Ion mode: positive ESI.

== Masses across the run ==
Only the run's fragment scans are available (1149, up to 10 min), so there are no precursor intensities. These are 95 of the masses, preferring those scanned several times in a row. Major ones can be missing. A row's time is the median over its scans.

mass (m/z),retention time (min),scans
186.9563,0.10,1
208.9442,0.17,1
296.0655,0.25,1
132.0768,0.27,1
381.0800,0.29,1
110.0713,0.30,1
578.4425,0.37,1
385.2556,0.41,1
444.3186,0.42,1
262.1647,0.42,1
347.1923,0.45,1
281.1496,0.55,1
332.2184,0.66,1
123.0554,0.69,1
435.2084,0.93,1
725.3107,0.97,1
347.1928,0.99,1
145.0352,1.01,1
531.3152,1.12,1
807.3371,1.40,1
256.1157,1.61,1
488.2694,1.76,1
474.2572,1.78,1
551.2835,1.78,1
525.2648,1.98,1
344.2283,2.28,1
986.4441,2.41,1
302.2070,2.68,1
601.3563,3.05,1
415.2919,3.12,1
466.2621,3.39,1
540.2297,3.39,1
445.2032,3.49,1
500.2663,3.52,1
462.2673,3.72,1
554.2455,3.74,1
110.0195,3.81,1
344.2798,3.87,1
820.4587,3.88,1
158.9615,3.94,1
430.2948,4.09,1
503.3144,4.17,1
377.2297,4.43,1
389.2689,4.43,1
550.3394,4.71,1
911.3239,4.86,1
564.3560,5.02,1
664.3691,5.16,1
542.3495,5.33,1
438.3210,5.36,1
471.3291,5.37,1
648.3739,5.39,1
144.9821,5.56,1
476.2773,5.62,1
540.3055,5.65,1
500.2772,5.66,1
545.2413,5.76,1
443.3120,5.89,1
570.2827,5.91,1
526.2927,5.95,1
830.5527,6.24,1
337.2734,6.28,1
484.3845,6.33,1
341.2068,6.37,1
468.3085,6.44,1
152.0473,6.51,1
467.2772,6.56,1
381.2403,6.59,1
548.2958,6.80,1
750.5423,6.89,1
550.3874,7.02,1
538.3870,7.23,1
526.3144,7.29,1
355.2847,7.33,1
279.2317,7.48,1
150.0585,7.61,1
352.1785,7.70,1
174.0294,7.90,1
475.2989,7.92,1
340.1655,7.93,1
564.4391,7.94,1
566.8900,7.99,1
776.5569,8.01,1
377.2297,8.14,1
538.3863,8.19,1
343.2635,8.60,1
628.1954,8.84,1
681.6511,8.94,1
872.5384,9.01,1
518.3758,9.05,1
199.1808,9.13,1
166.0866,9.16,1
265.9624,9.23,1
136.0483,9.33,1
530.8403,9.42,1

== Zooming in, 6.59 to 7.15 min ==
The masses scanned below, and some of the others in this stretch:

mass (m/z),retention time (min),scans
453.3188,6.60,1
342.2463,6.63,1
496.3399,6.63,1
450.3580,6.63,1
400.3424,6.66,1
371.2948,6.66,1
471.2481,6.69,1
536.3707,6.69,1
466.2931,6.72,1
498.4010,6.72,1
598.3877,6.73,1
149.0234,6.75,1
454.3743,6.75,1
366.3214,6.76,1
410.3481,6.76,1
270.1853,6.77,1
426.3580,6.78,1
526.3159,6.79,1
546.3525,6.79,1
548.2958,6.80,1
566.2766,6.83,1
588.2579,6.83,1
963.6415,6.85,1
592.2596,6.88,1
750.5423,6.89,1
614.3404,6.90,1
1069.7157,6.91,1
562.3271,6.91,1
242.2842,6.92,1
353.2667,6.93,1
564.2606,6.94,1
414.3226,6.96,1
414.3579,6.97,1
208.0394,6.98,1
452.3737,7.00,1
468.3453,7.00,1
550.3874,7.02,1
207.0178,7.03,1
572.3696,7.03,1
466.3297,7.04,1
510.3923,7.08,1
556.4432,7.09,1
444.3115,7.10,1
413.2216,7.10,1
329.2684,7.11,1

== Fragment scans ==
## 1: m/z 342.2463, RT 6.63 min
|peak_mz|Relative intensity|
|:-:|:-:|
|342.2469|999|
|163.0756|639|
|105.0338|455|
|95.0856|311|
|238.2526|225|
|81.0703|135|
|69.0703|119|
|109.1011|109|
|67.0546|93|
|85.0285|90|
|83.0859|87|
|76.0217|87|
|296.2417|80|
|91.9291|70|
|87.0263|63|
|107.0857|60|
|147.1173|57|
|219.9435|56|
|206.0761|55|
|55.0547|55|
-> Best formula C19H35NO2S as [M+H]+; not identified further.
Annotated peaks:
342.2469 = C19H36NO2S+ (precursor)
296.2417 = C18H34NS+ loss of CH2O2
238.2526 = C16H32N+
163.0756 = C10H11O2+
147.1173 = C11H15+
109.1011 = C8H13+
107.0857 = C8H11+
105.0338 = C7H5O+
95.0856 = C7H11+
87.0263 = C4H7S+
85.0285 = C4H5O2+
83.0859 = C6H11+
81.0703 = C6H9+
76.0217 = C2H6NS+
69.0703 = C5H9+
67.0546 = C5H7+
55.0547 = C4H7+

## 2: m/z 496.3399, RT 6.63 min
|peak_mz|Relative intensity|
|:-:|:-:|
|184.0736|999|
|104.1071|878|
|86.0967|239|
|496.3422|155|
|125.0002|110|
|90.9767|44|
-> LPC 16:0, C24H50NO7P, [M+H]+; lysophosphatidylcholine by its class-specific fragments.
Annotated peaks:
496.3422 = C24H51NO7P+ (precursor)
184.0736 = C5H15NO4P+
125.0002 = C2H6O4P+
104.1071 = C5H14NO+
86.0967 = C5H12N+

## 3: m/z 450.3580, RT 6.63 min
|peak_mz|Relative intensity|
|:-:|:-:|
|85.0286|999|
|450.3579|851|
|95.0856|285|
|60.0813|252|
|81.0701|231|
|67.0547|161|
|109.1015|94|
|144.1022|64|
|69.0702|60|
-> The ion is C27H48NO4+.
Annotated peaks:
450.3579 = C27H48NO4+ (precursor)
144.1022 = C7H14NO2+
109.1015 = C8H13+
95.0856 = C7H11+
85.0286 = C4H5O2+
81.0701 = C6H9+
69.0702 = C5H9+
67.0547 = C5H7+
60.0813 = C3H10N+

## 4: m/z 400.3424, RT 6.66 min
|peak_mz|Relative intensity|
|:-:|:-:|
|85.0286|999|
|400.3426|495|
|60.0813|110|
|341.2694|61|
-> The ion is C23H46NO4+.
Annotated peaks:
400.3426 = C23H46NO4+ (precursor)
341.2694 = C20H37O4+ loss of C3H9N
85.0286 = C4H5O2+
60.0813 = C3H10N+

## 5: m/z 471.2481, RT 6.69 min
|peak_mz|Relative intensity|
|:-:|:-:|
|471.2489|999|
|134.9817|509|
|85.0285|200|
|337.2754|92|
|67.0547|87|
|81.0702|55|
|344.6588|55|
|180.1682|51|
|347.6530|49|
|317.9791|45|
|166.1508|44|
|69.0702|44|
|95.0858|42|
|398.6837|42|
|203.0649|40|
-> Likely formula C22H41O7P ([M+Na]+, ion C22H41NaO7P+).
Possible structures for C22H41O7P [M+Na]+ (probability):
CCCCCC=CCC=CCCCCCCCC(=O)OCC(O)COP(=O)(O)OC, p=55%
CCCCCC=CCC=CCCCCCCCC(=O)OC(CO)COP(=O)(O)OC (in silico), p=6%
other, p=39%
Annotated peaks:
471.2489 = C22H41NaO7P+ (precursor)
337.2754 = C21H37O3+
134.9817 = CH5NaO4P+
95.0858 = C7H11+
85.0285 = C4H5O2+
81.0702 = C6H9+
69.0702 = C5H9+
67.0547 = C5H7+

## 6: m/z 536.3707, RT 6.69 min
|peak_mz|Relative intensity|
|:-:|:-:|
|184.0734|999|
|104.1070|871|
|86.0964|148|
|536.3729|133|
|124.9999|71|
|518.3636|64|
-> LPC 19:1, C27H54NO7P, [M+H]+; lysophosphatidylcholine by its class-specific fragments.
Annotated peaks:
536.3729 = C27H55NO7P+ (precursor)
518.3636 = C27H53NO6P+ loss of H2O
184.0734 = C5H15NO4P+
124.9999 = C2H6O4P+
104.1070 = C5H14NO+
86.0964 = C5H12N+

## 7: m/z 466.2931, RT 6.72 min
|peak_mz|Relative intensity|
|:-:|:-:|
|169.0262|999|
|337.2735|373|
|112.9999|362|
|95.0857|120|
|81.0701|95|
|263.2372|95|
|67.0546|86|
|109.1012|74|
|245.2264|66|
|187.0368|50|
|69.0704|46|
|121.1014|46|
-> Comes out with scan 5, and the two masses fit one molecule, C22H41O7P, as [M+Na]+ there and [M+NH4]+ here. Tentatively CCCCCC=CCC=CCCCCCCCC(=O)OCC(O)COP(=O)(O)OC or a related isomer (C22H41O7P, [M+NH4]+).
Annotated peaks:
337.2735 = C21H37O3+
263.2372 = C18H31O+
245.2264 = C18H29+
187.0368 = C4H12O6P+
169.0262 = C4H10O5P+
121.1014 = C9H13+
112.9999 = CH6O4P+
109.1012 = C8H13+
95.0857 = C7H11+
81.0701 = C6H9+
69.0704 = C5H9+
67.0546 = C5H7+

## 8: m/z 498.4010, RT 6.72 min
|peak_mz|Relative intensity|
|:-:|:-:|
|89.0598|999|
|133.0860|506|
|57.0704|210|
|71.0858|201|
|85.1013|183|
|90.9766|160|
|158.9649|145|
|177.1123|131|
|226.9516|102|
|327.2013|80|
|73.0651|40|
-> Likely formula C25H52O8 ([M+NH4]+, ion C25H56NO8+).
Possible structures for C25H52O8 [M+NH4]+ (probability):
CCCCCCCCCCCOCCOCCOCCOCCOCCOCCOCCO, p=59%
other, p=41%
Annotated peaks:
327.2013 = C14H31O8+
177.1123 = C8H17O4+
133.0860 = C6H13O3+
89.0598 = C4H9O2+
85.1013 = C6H13+
73.0651 = C4H9O+
71.0858 = C5H11+
57.0704 = C4H9+

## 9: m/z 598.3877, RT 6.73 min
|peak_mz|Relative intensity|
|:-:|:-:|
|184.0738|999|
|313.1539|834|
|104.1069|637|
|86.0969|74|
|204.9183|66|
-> lysophosphatidylcholine; LPC 24:5; C32H56NO7P; [M+H]+.
Annotated peaks:
184.0738 = C5H15NO4P+
104.1069 = C5H14NO+
86.0969 = C5H12N+

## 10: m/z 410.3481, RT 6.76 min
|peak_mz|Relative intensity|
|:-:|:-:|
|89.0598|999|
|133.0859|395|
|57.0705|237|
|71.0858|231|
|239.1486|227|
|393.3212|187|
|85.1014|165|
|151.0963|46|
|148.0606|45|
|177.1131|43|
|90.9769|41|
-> Likely formula C21H44O6 ([M+NH4]+, ion C21H48NO6+). Class: Organooxygen compounds.
Possible structures for C21H44O6 [M+NH4]+ (probability):
2-[2-[2-[2-(2-undecoxyethoxy)ethoxy]ethoxy]ethoxy]ethanol, CCCCCCCCCCCOCCOCCOCCOCCOCCO, p=56%
CC(C)CCCCCCCCOCCOCCOCCOCCOCCO, p=6%
CCCCCCCC(C)CCOCCOCCOCCOCCOCCO, p=5%
CCC(C)CCCCCCCOCCOCCOCCOCCOCCO, p=5%
other, p=28%
Annotated peaks:
393.3212 = C21H45O6+ loss of NH3
239.1486 = C10H23O6+
151.0963 = C6H15O4+
85.1014 = C6H13+
71.0858 = C5H11+
57.0705 = C4H9+

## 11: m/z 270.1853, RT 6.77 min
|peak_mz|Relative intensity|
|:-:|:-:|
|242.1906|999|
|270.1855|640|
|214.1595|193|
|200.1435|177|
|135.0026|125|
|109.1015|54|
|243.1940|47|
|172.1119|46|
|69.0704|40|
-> Likely formula C18H23NO ([M+H]+, ion C18H24NO+).
Annotated peaks:
270.1855 = C18H24NO+ (precursor)
242.1906 = C17H24N+ loss of CO
214.1595 = C15H20N+ loss of C3H4O
200.1435 = C14H18N+ loss of C4H6O
172.1119 = C12H14N+ loss of C6H10O
109.1015 = C8H13+
69.0704 = C5H9+

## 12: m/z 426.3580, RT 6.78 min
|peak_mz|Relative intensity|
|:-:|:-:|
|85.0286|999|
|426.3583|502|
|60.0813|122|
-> The ion is C25H48NO4+.
Annotated peaks:
426.3583 = C25H48NO4+ (precursor)
85.0286 = C4H5O2+
60.0813 = C3H10N+

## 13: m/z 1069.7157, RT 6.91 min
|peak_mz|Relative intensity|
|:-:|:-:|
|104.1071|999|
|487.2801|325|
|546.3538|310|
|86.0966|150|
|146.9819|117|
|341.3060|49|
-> The ion is C52H108N2NaO14P2+.
Annotated peaks:
146.9819 = C2H5NaO4P+
104.1071 = C5H14NO+
86.0966 = C5H12N+

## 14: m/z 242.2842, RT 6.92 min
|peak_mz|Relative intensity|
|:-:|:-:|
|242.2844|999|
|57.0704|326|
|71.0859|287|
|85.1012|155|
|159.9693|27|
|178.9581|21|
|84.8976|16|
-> The ion is C16H36N+. Class: Organonitrogen compounds.
Annotated peaks:
242.2844 = C16H36N+ (precursor)
85.1012 = C6H13+
71.0859 = C5H11+
57.0704 = C4H9+

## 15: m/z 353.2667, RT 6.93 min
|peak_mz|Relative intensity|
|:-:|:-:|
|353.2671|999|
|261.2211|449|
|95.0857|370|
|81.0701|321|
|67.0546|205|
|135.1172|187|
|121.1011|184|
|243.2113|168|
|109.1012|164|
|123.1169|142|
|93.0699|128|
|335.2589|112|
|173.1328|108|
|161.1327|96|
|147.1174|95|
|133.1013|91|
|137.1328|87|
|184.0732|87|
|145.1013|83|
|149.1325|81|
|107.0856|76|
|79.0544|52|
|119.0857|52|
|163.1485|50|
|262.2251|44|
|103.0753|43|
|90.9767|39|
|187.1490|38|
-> [M+H]+ of MG 18:3, C21H36O4.
Annotated peaks:
353.2671 = C21H37O4+ (precursor)
335.2589 = C21H35O3+ loss of H2O
261.2211 = C18H29O+ loss of C3H8O3
243.2113 = C18H27+
187.1490 = C14H19+
173.1328 = C13H17+
163.1485 = C12H19+
161.1327 = C12H17+
149.1325 = C11H17+
147.1174 = C11H15+
145.1013 = C11H13+
137.1328 = C10H17+
135.1172 = C10H15+
133.1013 = C10H13+
123.1169 = C9H15+
121.1011 = C9H13+
119.0857 = C9H11+
109.1012 = C8H13+
107.0856 = C8H11+
103.0753 = C5H11O2+
95.0857 = C7H11+
93.0699 = C7H9+
81.0701 = C6H9+
79.0544 = C6H7+
67.0546 = C5H7+

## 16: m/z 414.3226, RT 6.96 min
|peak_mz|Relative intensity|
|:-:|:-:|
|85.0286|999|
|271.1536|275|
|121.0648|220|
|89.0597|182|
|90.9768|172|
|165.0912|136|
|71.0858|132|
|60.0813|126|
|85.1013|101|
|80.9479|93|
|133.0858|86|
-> Lipid: CAR 16:1;O (C23H43NO5, [M+H]+).
Annotated peaks:
271.1536 = C14H23O5+
165.0912 = C10H13O2+
121.0648 = C8H9O+
85.1013 = C6H13+
85.0286 = C4H5O2+
71.0858 = C5H11+
60.0813 = C3H10N+

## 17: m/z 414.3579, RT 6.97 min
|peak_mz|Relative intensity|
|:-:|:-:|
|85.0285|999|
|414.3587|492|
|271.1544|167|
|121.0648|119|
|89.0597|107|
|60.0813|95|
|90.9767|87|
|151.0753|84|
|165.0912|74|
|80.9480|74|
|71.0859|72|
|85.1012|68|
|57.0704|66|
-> Fragments are those of a acylcarnitine. Mass fits CAR 17:0, C24H47NO4, as [M+H]+.
Annotated peaks:
414.3587 = C24H48NO4+ (precursor)
165.0912 = C10H13O2+
151.0753 = C9H11O2+
121.0648 = C8H9O+
85.1012 = C6H13+
85.0285 = C4H5O2+
71.0859 = C5H11+
60.0813 = C3H10N+
57.0704 = C4H9+

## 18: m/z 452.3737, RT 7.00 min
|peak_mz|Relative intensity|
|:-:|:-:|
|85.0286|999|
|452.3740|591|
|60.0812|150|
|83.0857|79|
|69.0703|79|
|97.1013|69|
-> The ion is C27H50NO4+.
Annotated peaks:
452.3740 = C27H50NO4+ (precursor)
97.1013 = C7H13+
85.0286 = C4H5O2+
83.0857 = C6H11+
69.0703 = C5H9+
60.0812 = C3H10N+

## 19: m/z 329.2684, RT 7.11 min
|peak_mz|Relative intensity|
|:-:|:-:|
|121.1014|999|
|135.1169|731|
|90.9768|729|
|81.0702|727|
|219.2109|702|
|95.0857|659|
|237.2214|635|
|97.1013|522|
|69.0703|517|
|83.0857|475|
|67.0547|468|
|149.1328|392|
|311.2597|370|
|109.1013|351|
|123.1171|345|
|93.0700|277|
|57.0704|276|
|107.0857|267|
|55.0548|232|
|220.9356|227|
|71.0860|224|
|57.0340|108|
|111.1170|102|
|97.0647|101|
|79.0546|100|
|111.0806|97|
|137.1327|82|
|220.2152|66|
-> Likely formula C19H36O4 ([M+H]+, ion C19H37O4+). Class: Glycerolipids.
Annotated peaks:
311.2597 = C19H35O3+ loss of H2O
237.2214 = C16H29O+ loss of C3H8O3
219.2109 = C16H27+
149.1328 = C11H17+
137.1327 = C10H17+
135.1169 = C10H15+
123.1171 = C9H15+
121.1014 = C9H13+
111.1170 = C8H15+
111.0806 = C7H11O+
109.1013 = C8H13+
107.0857 = C8H11+
97.1013 = C7H13+
97.0647 = C6H9O+
95.0857 = C7H11+
93.0700 = C7H9+
83.0857 = C6H11+
81.0702 = C6H9+
79.0546 = C6H7+
71.0860 = C5H11+
69.0703 = C5H9+
67.0547 = C5H7+
57.0704 = C4H9+
57.0340 = C3H5O+
55.0548 = C4H7+

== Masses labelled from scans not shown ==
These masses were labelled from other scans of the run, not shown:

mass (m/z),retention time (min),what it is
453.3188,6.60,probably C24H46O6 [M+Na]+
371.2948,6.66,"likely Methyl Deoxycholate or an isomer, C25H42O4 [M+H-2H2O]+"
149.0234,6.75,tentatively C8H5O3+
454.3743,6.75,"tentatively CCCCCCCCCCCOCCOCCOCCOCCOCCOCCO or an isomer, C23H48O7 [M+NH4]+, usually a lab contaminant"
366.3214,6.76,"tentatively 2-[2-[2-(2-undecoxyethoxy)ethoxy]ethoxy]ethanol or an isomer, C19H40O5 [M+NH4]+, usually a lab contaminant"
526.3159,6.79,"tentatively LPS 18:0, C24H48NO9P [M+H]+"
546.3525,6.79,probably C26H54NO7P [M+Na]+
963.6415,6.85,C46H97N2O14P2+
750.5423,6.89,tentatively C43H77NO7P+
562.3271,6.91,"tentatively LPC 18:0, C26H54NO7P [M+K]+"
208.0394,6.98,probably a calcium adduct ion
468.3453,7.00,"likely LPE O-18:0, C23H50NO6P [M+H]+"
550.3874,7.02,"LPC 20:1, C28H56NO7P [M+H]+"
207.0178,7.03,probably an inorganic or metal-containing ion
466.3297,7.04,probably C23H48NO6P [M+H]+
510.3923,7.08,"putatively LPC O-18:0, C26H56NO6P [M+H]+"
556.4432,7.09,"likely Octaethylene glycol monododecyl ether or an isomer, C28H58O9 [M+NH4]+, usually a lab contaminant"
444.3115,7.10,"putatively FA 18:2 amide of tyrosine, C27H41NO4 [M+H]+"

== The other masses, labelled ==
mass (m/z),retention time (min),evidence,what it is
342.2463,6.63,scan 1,probably C19H35NO2S [M+H]+
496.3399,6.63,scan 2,"LPC 16:0, C24H50NO7P [M+H]+"
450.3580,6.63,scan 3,C27H48NO4+
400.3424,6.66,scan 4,C23H46NO4+
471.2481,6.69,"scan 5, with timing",probably [M+Na]+ of the molecule that gives 466.2931 (tentatively CCCCCC=CCC=CCCCCCCCC(=O)OCC(O)COP(=O)(O)OC or an isomer)
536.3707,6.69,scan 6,"LPC 19:1, C27H54NO7P [M+H]+"
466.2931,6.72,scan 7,"tentatively CCCCCC=CCC=CCCCCCCCC(=O)OCC(O)COP(=O)(O)OC or an isomer, C22H41O7P [M+NH4]+"
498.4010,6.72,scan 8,"probably C25H52O8 [M+NH4]+, in a PEG-type series, so probably a contaminant"
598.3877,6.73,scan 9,"LPC 24:5, C32H56NO7P [M+H]+"
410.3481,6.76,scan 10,"probably C21H44O6 [M+NH4]+, in a PEG-type series, so probably a contaminant"
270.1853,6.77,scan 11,probably C18H23NO [M+H]+
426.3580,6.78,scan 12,C25H48NO4+
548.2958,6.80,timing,probably [M+Na]+ of the molecule that gives 526.3159 (tentatively LPS 18:0)
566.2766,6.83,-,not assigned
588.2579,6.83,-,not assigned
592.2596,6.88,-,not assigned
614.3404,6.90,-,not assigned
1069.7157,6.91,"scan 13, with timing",probably [2M+Na]+ of the molecule that gives 562.3271 (tentatively LPC 18:0)
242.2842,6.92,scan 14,C16H36N+
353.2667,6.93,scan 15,"MG 18:3, C21H36O4 [M+H]+"
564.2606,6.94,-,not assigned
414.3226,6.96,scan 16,"CAR 16:1;O, C23H43NO5 [M+H]+"
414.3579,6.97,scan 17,"CAR 17:0, C24H47NO4 [M+H]+"
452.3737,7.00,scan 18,C27H50NO4+
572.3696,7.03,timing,probably [M+Na]+ of the molecule that gives 550.3874 (LPC 20:1)
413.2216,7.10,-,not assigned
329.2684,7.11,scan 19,probably C19H36O4 [M+H]+

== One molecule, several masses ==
- At 6.72 min, 2 masses probably come from one molecule, tentatively CCCCCC=CCC=CCCCCCCCC(=O)OCC(O)COP(=O)(O)OC or an isomer (C22H41O7P): 466.2931 [M+NH4]+ and 471.2481 [M+Na]+.
- At 6.79 min, 2 masses probably come from one molecule, tentatively LPS 18:0 (C24H48NO9P): 526.3159 [M+H]+ and 548.2958 [M+Na]+.
- At 6.91 min, 2 masses probably come from one molecule, tentatively LPC 18:0 (C26H54NO7P): 562.3271 [M+K]+ and 1069.7157 [2M+Na]+.
- At 7.02 min, 2 masses probably come from one molecule, LPC 20:1 (C28H56NO7P): 550.3874 [M+H]+ and 572.3696 [M+Na]+.